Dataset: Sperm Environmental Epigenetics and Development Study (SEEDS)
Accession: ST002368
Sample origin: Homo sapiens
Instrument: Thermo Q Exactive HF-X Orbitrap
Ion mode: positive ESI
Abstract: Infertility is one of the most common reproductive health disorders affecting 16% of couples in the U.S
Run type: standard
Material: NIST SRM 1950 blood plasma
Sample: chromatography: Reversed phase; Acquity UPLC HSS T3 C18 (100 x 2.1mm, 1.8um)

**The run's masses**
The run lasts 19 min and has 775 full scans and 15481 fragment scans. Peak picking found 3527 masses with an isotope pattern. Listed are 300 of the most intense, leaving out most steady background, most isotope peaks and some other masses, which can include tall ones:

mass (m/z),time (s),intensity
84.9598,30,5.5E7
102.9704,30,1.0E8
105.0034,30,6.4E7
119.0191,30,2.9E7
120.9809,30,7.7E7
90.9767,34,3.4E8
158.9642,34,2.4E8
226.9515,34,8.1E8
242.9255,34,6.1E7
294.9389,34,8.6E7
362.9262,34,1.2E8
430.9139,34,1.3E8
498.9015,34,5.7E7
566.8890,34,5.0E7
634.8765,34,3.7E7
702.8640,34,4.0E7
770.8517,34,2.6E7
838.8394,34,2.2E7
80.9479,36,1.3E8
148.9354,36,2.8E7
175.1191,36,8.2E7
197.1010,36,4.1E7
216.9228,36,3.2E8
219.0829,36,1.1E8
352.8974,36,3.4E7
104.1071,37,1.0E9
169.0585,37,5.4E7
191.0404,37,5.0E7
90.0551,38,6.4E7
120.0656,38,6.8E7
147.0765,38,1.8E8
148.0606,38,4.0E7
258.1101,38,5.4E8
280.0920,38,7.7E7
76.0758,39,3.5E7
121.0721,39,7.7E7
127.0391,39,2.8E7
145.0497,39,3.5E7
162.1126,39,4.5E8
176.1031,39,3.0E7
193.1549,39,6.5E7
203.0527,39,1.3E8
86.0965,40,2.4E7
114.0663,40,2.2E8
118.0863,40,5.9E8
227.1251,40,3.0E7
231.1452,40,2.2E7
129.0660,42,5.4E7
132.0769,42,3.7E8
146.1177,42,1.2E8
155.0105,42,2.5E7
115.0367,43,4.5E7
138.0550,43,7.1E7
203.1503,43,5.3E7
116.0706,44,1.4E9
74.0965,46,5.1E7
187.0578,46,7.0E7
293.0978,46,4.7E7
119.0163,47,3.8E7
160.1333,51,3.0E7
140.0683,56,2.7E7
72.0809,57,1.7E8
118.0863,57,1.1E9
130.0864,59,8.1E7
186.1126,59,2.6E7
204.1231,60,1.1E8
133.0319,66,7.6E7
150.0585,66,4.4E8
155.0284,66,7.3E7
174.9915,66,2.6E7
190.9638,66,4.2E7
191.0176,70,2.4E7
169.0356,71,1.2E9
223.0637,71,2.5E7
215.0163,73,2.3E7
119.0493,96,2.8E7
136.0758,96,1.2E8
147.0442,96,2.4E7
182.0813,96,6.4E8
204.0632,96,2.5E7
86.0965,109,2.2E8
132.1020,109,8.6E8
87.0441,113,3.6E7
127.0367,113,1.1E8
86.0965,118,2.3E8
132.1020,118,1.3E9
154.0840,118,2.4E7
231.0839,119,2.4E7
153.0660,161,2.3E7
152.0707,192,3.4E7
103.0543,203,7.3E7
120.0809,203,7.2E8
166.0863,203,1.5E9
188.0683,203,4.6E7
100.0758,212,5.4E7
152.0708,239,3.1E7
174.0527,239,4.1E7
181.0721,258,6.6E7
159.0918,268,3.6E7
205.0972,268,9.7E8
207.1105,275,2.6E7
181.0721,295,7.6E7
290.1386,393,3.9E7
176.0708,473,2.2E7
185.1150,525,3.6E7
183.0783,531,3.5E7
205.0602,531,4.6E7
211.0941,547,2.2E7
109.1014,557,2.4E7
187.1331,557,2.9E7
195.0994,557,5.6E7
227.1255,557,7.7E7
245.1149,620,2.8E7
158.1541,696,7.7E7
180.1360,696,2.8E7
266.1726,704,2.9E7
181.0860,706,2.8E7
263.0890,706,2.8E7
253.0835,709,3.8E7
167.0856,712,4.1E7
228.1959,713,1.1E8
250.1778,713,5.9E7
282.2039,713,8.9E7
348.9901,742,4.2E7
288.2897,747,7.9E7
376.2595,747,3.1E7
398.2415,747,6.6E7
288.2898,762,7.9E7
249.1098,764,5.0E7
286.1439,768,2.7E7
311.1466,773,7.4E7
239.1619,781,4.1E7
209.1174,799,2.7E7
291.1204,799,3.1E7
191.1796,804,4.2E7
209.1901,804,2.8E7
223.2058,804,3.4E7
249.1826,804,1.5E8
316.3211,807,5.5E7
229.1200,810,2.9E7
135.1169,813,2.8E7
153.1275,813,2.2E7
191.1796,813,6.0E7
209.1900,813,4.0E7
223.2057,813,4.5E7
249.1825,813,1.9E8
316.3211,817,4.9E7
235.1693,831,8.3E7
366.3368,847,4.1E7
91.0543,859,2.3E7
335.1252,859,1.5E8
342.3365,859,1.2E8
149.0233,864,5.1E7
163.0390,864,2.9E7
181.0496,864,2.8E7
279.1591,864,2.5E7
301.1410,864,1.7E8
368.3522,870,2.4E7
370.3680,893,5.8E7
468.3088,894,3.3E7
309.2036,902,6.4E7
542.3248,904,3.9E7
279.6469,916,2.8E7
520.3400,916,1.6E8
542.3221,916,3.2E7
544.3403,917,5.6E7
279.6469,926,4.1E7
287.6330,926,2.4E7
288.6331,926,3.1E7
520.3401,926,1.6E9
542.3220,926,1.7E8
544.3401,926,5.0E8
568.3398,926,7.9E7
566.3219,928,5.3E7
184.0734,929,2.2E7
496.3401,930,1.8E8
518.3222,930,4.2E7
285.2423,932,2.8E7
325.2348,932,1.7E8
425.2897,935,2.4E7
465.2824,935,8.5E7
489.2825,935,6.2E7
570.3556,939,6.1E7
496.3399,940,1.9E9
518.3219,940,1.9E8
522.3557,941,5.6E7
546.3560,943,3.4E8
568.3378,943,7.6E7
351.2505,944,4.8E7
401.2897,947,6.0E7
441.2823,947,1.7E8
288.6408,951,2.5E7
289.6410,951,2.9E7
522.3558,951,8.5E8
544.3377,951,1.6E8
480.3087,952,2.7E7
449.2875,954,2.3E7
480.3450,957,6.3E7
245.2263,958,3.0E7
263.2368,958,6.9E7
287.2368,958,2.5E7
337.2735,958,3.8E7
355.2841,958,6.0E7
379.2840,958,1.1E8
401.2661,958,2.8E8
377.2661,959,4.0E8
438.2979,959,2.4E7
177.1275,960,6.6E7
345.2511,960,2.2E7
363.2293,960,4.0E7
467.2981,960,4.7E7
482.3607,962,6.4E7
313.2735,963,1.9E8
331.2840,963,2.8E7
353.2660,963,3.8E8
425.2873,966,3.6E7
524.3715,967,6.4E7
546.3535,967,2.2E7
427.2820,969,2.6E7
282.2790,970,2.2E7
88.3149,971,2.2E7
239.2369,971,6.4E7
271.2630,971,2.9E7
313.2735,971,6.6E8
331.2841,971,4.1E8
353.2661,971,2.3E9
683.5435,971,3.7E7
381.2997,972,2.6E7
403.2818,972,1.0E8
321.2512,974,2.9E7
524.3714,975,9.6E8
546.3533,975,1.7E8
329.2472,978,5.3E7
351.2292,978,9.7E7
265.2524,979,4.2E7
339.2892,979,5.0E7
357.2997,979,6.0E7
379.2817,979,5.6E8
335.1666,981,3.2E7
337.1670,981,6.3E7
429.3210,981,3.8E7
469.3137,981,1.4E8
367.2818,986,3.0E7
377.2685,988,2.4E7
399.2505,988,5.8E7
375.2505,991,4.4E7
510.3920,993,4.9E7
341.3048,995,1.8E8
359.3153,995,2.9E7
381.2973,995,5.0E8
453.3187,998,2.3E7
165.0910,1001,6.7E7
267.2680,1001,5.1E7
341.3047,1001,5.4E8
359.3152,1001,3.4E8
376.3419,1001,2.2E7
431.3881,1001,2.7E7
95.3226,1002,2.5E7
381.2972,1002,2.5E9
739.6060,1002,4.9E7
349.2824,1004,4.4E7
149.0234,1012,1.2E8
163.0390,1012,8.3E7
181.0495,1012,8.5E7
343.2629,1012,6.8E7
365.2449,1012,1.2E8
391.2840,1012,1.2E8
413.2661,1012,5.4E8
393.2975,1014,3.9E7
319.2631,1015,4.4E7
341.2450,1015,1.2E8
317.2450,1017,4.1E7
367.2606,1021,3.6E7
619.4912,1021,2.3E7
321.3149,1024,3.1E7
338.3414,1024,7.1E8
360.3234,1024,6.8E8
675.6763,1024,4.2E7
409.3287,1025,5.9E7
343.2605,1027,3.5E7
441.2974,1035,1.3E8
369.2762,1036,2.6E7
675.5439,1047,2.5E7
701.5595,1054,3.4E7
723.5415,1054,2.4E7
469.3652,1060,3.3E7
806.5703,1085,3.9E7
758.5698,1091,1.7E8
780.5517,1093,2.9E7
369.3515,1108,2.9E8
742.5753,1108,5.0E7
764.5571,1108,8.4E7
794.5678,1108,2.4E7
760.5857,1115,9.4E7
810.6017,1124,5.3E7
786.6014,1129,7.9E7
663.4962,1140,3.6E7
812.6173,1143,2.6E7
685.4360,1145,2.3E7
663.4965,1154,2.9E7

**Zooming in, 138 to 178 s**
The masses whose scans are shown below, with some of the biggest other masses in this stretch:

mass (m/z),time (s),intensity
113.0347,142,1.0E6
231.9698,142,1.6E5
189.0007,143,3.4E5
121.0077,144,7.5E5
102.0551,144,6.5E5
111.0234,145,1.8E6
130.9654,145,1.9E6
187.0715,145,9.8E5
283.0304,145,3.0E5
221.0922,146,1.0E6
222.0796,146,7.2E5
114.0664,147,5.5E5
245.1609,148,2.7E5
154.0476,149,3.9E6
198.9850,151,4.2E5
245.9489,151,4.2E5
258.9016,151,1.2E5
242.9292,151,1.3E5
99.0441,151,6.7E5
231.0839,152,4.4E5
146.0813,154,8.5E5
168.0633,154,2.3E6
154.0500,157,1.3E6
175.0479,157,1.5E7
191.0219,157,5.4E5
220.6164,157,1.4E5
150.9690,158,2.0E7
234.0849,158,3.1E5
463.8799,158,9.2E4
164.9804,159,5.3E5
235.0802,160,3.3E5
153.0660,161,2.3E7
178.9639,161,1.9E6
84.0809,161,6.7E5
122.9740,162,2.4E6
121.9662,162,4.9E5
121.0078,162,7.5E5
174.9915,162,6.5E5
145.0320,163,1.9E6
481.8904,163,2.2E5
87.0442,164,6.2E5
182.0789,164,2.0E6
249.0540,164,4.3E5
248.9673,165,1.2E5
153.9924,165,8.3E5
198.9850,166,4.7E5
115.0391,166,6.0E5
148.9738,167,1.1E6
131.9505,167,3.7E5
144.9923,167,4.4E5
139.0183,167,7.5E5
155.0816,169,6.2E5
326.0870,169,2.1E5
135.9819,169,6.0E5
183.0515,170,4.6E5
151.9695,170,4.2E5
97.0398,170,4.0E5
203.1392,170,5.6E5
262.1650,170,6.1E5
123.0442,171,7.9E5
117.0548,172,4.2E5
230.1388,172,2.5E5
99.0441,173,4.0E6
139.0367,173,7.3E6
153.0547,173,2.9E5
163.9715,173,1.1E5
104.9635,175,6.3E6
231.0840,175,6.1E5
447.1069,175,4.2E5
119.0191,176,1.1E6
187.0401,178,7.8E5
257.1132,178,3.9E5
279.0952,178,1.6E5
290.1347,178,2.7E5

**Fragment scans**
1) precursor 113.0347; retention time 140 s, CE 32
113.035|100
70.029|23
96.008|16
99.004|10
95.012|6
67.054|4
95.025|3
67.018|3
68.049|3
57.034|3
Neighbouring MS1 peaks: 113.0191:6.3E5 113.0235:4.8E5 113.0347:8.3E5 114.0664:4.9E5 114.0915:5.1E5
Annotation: Tentatively Uracil, O=c1cc[nH]c(=O)[nH]1 (C4H4N2O2, [M+H]+). Confidence 0.67. The spectrum may be mixed.
Fragment ions: 57.034 C3H5O+ | 70.029 C3H4NO+ | 95.025 C4H3N2O+ | 96.008 C4H2NO2+ | 113.035 C4H5N2O2+ (precursor)
Candidates for C4H4N2O2 [M+H]+, with the chance of each: Uracil, O=c1cc[nH]c(=O)[nH]1 0.67 | none of these 0.33

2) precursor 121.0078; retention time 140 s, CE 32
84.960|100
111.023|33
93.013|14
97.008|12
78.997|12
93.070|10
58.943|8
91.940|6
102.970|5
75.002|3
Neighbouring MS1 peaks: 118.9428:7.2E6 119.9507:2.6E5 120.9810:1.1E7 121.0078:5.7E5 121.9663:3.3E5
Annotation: Probably not a sample metabolite as such: calcium adduct ion, CaC4H5N2+. A better scan would help confirm this. Confidence 0.90. The spectrum may be mixed.

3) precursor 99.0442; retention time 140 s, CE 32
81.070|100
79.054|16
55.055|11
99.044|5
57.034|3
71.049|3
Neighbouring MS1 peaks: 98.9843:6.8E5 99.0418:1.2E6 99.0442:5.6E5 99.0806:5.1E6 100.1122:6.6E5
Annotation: Tentative composition C5H7O2+. A better scan would help confirm this. Some main peaks are unassigned, so the spectrum may be mixed. The spectrum may be mixed.

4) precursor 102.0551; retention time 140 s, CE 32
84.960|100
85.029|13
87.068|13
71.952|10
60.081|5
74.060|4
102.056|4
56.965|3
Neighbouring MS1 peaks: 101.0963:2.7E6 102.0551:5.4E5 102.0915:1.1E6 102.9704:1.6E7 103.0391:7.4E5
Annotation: Ion formula C4H8NO2+; adduct and structure open. Some main peaks are unassigned, so the spectrum may be mixed. The spectrum may be mixed.

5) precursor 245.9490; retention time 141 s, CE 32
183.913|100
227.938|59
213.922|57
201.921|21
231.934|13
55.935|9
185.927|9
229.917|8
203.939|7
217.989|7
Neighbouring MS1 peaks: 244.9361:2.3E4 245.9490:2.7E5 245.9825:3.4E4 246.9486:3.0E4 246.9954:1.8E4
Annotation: Likely inorganic or metal-containing ion. Confidence 0.80.

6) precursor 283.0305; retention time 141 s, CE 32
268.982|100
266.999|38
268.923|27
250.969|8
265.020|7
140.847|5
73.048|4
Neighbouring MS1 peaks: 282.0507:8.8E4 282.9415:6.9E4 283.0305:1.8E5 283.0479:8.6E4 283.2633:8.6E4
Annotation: Likely inorganic or metal-containing ion. Confidence 0.80. The spectrum may be mixed.

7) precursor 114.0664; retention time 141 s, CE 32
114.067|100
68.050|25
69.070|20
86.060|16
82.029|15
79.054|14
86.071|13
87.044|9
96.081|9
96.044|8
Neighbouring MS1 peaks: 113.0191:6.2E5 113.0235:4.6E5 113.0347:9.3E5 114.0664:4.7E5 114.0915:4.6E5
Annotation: Ion formula C4H8N3O+; adduct and structure open. The spectrum may be mixed.

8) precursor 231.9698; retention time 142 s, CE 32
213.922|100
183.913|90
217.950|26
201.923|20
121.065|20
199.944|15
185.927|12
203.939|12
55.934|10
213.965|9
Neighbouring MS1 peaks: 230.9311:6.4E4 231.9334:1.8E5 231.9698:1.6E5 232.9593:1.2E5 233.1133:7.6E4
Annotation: Likely inorganic or metal-containing ion. Confidence 0.80. The spectrum may be mixed.

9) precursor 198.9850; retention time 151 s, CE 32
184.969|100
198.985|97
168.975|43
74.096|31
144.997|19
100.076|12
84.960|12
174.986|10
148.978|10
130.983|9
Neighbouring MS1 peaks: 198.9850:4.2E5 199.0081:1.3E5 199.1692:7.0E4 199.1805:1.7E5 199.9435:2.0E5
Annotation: Likely inorganic or metal-containing ion. Confidence 0.80. The spectrum may be mixed.

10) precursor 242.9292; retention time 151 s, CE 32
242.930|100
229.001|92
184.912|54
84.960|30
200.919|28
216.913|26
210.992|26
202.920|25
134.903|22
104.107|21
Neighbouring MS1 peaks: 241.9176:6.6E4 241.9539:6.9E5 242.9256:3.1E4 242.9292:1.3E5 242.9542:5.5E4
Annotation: Likely inorganic or metal-containing ion. Confidence 0.80. The spectrum may be mixed.

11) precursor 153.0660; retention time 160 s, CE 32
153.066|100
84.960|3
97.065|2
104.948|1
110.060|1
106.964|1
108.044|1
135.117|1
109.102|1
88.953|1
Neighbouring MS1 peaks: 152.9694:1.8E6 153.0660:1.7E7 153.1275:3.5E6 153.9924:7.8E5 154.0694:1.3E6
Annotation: Ion formula C7H9N2O2+; adduct and structure open.

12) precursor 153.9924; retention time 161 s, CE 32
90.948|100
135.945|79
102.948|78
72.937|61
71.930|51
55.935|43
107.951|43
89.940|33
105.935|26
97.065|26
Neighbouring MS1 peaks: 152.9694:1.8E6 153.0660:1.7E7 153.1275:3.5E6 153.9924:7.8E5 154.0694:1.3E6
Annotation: Likely inorganic or metal-containing ion. Confidence 0.80. The spectrum may be mixed.

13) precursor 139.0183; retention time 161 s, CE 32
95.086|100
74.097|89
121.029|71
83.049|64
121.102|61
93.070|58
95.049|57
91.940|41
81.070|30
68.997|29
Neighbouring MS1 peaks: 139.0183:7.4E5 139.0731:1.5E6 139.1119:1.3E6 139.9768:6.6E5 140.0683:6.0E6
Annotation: Unknown. The spectrum may be mixed.

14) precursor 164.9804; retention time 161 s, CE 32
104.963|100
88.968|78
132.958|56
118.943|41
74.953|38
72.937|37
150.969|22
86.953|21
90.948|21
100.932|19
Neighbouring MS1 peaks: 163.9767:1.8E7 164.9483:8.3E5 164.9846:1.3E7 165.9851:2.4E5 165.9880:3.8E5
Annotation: Likely inorganic or metal-containing ion. Confidence 0.80. The spectrum may be mixed.

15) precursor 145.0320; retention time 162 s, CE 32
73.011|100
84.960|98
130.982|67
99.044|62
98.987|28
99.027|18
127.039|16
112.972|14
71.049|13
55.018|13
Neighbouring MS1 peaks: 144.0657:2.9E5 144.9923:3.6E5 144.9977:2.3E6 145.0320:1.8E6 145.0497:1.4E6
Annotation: Ion formula C6H9O2S+; adduct and structure open. This ion alone may not settle the call. The spectrum may be mixed.

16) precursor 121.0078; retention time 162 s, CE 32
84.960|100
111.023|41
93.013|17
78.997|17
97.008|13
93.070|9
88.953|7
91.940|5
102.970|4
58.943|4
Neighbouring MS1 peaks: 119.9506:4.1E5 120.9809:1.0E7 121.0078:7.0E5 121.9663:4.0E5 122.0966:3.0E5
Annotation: Probably not a sample metabolite as such: calcium adduct ion, CaC4H5N2+. A better scan would help confirm this. Confidence 0.90. The spectrum may be mixed.

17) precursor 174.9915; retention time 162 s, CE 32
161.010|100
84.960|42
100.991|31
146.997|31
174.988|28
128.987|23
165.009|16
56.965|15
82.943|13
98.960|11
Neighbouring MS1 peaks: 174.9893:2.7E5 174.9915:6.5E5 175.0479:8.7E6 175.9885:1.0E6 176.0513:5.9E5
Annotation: Mass differences fit CO to 146.997, C2H2O3 to 100.991. The spectrum may be mixed.

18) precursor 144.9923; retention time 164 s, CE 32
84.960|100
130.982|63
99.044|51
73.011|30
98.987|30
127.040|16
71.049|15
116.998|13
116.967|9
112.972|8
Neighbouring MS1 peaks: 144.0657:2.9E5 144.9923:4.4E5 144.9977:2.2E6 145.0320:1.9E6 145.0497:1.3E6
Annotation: Likely inorganic or metal-containing ion. Confidence 0.80. The spectrum may be mixed.

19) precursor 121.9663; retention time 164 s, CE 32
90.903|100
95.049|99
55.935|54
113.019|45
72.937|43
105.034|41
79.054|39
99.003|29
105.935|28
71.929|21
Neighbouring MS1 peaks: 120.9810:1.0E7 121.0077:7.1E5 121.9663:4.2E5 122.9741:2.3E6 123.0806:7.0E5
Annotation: No annotation. The spectrum may be mixed.

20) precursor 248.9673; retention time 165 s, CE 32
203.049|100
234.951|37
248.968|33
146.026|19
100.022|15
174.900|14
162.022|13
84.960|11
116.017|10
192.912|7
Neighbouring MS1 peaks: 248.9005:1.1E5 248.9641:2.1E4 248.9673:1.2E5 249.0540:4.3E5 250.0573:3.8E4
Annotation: Likely inorganic or metal-containing ion. Confidence 0.80. The spectrum may be mixed.

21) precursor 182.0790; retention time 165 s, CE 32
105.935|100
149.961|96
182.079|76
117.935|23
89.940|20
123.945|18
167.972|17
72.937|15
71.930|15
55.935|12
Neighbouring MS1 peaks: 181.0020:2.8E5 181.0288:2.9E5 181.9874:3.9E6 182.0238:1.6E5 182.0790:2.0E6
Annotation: Likely inorganic or metal-containing ion. Confidence 0.80. The spectrum may be mixed.

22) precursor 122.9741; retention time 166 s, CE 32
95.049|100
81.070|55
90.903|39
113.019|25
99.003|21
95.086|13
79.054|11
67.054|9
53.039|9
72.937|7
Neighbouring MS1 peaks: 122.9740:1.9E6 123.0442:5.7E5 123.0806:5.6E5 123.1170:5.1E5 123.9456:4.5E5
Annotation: No confident match or formula. The spectrum may be mixed.

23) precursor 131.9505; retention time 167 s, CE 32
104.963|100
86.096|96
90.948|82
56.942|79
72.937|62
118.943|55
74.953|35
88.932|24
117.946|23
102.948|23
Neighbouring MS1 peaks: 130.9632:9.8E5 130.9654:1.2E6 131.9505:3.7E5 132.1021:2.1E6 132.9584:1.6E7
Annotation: Likely inorganic or metal-containing ion. Confidence 0.80. The spectrum may be mixed.

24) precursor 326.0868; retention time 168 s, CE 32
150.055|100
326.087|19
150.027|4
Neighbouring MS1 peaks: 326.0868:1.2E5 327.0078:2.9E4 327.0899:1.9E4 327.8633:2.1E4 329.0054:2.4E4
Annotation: Tentative composition C14H16NO8+. Confidence 0.81.
Fragment ions: 150.055 C8H8NO2+ | 326.087 C14H16NO8+ (precursor)
Candidates for C14H15NO8 [M+H]+, with the chance of each: Dihyroxy-1H-indole glucuronide I, O=C(O)C1OC(Oc2cc3[nH]ccc3cc2O)C(O)C(O)C1O 0.12 | none of these 0.88

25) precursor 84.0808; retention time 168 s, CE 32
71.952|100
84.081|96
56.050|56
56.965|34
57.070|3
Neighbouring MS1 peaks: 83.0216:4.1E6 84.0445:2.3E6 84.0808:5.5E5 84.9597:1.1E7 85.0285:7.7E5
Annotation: Ion formula C5H10N+; adduct and structure open. The spectrum may be mixed.

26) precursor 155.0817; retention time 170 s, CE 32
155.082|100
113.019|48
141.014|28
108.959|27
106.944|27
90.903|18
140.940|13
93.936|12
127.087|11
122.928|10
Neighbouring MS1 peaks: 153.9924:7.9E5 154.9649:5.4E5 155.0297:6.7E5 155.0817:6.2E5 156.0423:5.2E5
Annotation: Ion formula C7H11N2O2+; adduct and structure open. This ion alone may not settle the call. Some main peaks are unassigned, so the spectrum may be mixed. The spectrum may be mixed.

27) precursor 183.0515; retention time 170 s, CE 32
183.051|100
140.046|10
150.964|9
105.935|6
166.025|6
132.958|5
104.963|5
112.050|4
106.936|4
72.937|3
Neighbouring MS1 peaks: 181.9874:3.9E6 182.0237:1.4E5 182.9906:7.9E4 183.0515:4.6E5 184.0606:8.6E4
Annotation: C6H7N4O3+; most likely C6H6N4O3 as [M+H]+. No structure assigned. The spectrum may be mixed.

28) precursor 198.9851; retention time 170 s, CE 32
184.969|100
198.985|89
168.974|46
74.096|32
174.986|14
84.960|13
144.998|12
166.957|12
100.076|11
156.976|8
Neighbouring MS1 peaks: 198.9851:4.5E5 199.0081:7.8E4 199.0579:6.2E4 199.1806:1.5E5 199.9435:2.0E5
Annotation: Likely inorganic or metal-containing ion. Confidence 0.80. The spectrum may be mixed.

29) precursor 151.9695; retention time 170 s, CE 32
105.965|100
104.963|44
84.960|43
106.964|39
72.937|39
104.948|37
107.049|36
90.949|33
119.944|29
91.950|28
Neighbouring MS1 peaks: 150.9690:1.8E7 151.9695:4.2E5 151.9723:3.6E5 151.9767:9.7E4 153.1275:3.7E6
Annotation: Likely inorganic or metal-containing ion. Confidence 0.80. The spectrum may be mixed.

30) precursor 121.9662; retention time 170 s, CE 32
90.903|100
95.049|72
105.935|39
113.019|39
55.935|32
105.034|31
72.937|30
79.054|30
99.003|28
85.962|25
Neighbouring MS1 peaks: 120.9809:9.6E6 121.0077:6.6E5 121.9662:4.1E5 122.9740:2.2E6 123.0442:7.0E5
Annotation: Unknown. The spectrum may be mixed.

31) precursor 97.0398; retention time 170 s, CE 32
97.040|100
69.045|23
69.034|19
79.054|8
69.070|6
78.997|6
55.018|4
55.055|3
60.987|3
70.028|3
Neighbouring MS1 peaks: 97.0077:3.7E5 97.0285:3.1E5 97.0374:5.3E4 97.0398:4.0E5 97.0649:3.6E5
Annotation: C4H5N2O+; most likely C4H4N2O as [M+H]+. No structure assigned. The spectrum may be mixed.

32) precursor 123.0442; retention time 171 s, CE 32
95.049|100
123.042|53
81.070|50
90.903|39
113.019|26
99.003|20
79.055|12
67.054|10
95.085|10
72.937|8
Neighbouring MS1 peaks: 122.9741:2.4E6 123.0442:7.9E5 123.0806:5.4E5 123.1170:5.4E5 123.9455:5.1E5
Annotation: C7H7O2+; most likely C7H6O2 as [M+H]+. No structure assigned. The spectrum may be mixed.

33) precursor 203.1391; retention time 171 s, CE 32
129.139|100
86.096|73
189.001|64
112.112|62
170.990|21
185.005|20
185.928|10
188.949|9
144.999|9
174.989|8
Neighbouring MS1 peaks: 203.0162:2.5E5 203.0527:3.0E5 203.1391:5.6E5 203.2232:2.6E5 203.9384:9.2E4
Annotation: Tentative composition C9H19N2O3+. Confidence 0.61. The spectrum may be mixed.
Fragment ions: 86.096 C5H12N+ | 112.112 C7H14N+ | 129.139 C7H17N2+

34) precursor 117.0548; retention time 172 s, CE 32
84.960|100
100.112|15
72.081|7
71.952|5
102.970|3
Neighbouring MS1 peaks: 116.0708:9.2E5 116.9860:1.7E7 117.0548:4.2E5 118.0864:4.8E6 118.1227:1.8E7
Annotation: Tentative composition C5H9O3+. Possibly formed in the source. Some main peaks are unassigned, so the spectrum may be mixed. The spectrum may be mixed.

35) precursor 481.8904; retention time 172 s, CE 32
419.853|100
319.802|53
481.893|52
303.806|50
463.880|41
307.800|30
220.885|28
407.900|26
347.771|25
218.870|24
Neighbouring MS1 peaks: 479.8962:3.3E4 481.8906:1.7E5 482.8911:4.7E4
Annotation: Likely inorganic or metal-containing ion. A better scan would help confirm this. Confidence 0.78.

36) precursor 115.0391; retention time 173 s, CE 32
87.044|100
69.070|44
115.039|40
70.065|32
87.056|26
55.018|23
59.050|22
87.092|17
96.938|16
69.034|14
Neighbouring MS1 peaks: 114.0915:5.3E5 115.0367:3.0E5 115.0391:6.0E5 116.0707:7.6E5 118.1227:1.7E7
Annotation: Mass differences fit CO to 87.044. Low-mass fragments fit 87.044 C4H7O2+, 69.034 C4H5O+, 59.050 C3H7O+, 55.018 C3H3O+. The spectrum may be mixed.

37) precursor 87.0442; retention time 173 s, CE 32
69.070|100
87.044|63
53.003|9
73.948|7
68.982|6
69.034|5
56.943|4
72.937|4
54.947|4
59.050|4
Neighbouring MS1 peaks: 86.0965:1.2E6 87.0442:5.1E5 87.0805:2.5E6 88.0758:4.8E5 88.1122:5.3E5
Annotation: Tentative composition C4H7O2+. The call may need more than this one scan. Some main peaks are unassigned, so the spectrum may be mixed. The spectrum may be mixed.

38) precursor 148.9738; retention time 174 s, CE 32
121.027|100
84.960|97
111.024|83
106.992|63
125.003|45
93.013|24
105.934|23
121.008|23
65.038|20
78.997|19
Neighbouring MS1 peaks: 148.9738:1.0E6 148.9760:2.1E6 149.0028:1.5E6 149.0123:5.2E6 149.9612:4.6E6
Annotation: Unknown. The spectrum may be mixed.

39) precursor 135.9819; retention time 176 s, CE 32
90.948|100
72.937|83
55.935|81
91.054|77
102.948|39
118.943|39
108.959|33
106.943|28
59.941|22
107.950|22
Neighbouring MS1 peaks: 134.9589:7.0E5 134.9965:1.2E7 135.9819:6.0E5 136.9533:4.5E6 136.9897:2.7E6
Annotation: Likely inorganic or metal-containing ion. Confidence 0.80. The spectrum may be mixed.

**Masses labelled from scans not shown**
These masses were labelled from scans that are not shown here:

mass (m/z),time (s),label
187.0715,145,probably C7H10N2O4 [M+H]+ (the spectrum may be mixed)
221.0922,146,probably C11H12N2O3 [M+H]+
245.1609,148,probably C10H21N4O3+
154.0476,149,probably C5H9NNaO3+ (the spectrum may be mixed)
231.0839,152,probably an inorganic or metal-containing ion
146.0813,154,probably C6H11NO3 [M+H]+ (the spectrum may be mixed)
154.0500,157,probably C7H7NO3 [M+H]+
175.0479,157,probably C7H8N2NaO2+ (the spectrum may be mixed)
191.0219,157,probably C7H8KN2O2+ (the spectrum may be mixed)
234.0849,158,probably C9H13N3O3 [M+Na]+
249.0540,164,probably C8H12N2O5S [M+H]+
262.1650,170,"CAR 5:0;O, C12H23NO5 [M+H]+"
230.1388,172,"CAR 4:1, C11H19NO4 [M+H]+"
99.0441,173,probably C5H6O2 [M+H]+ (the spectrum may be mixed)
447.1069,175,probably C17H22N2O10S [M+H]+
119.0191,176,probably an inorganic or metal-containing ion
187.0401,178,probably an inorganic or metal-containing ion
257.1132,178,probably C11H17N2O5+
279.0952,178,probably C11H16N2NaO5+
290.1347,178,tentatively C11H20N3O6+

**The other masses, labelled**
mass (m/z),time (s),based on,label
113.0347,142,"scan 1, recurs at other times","tentatively Uracil, C4H4N2O2 [M+H]+ (the spectrum may be mixed) (perhaps background, or a peak's tail)"
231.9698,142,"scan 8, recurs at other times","probably an inorganic or metal-containing ion (perhaps background, or a peak's tail)"
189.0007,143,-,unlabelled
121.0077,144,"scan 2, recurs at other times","probably a calcium adduct ion (perhaps background, or a peak's tail)"
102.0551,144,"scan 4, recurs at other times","probably C4H8NO2+ (the spectrum may be mixed) (perhaps background, or a peak's tail)"
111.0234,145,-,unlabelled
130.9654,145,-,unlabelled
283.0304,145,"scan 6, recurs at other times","probably an inorganic or metal-containing ion (perhaps background, or a peak's tail)"
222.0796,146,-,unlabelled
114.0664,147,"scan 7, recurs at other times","probably C4H8N3O+ (the spectrum may be mixed) (perhaps background, or a peak's tail)"
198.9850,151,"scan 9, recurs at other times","probably an inorganic or metal-containing ion (perhaps background, or a peak's tail)"
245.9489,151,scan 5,probably an inorganic or metal-containing ion
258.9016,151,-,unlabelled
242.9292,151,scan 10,probably an inorganic or metal-containing ion
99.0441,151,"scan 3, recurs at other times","tentatively C5H7O2+ (the spectrum may be mixed) (perhaps background, or a peak's tail)"
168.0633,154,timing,probably [M+Na]+ of the molecule that gives 146.0813 (C6H11NO3)
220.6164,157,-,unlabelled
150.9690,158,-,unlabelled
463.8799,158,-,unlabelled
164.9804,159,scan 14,probably an inorganic or metal-containing ion
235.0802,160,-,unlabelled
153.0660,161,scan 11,probably C7H9N2O2+
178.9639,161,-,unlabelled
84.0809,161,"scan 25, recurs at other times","probably C5H10N+ (the spectrum may be mixed) (perhaps background, or a peak's tail)"
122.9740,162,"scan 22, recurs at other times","unlabelled (perhaps background, or a peak's tail)"
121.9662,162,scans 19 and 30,unlabelled
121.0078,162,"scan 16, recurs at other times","probably a calcium adduct ion (perhaps background, or a peak's tail)"
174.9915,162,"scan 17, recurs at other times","unlabelled (perhaps background, or a peak's tail)"
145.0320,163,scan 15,probably C6H9O2S+ (the spectrum may be mixed)
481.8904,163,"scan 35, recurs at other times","probably an inorganic or metal-containing ion (perhaps background, or a peak's tail)"
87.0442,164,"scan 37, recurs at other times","tentatively C4H7O2+ (the spectrum may be mixed) (perhaps background, or a peak's tail)"
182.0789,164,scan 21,probably an inorganic or metal-containing ion
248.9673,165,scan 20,probably an inorganic or metal-containing ion
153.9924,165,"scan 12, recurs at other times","probably an inorganic or metal-containing ion (perhaps background, or a peak's tail)"
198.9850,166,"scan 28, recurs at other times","probably an inorganic or metal-containing ion (perhaps background, or a peak's tail)"
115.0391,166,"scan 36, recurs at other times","unlabelled (perhaps background, or a peak's tail)"
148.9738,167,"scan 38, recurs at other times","unlabelled (perhaps background, or a peak's tail)"
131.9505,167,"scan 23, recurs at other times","probably an inorganic or metal-containing ion (perhaps background, or a peak's tail)"
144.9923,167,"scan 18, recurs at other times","probably an inorganic or metal-containing ion (perhaps background, or a peak's tail)"
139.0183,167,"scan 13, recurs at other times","unlabelled (perhaps background, or a peak's tail)"
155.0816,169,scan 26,probably C7H11N2O2+ (the spectrum may be mixed)
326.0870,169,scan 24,tentatively C14H16NO8+
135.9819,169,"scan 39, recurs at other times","probably an inorganic or metal-containing ion (perhaps background, or a peak's tail)"
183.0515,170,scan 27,probably C6H6N4O3 [M+H]+ (the spectrum may be mixed)
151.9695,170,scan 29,probably an inorganic or metal-containing ion
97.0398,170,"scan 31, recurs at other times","probably C4H4N2O [M+H]+ (the spectrum may be mixed) (perhaps background, or a peak's tail)"
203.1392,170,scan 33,tentatively C9H19N2O3+ (the spectrum may be mixed)
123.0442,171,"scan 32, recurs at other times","probably C7H6O2 [M+H]+ (the spectrum may be mixed) (perhaps background, or a peak's tail)"
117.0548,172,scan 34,tentatively C5H9O3+ (the spectrum may be mixed)
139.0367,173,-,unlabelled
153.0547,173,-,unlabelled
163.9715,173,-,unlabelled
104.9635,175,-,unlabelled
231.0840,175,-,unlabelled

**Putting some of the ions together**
- At 154 s, 2 masses probably come from one molecule, C6H11NO3: 146.0813 [M+H]+ and 168.0633 [M+Na]+.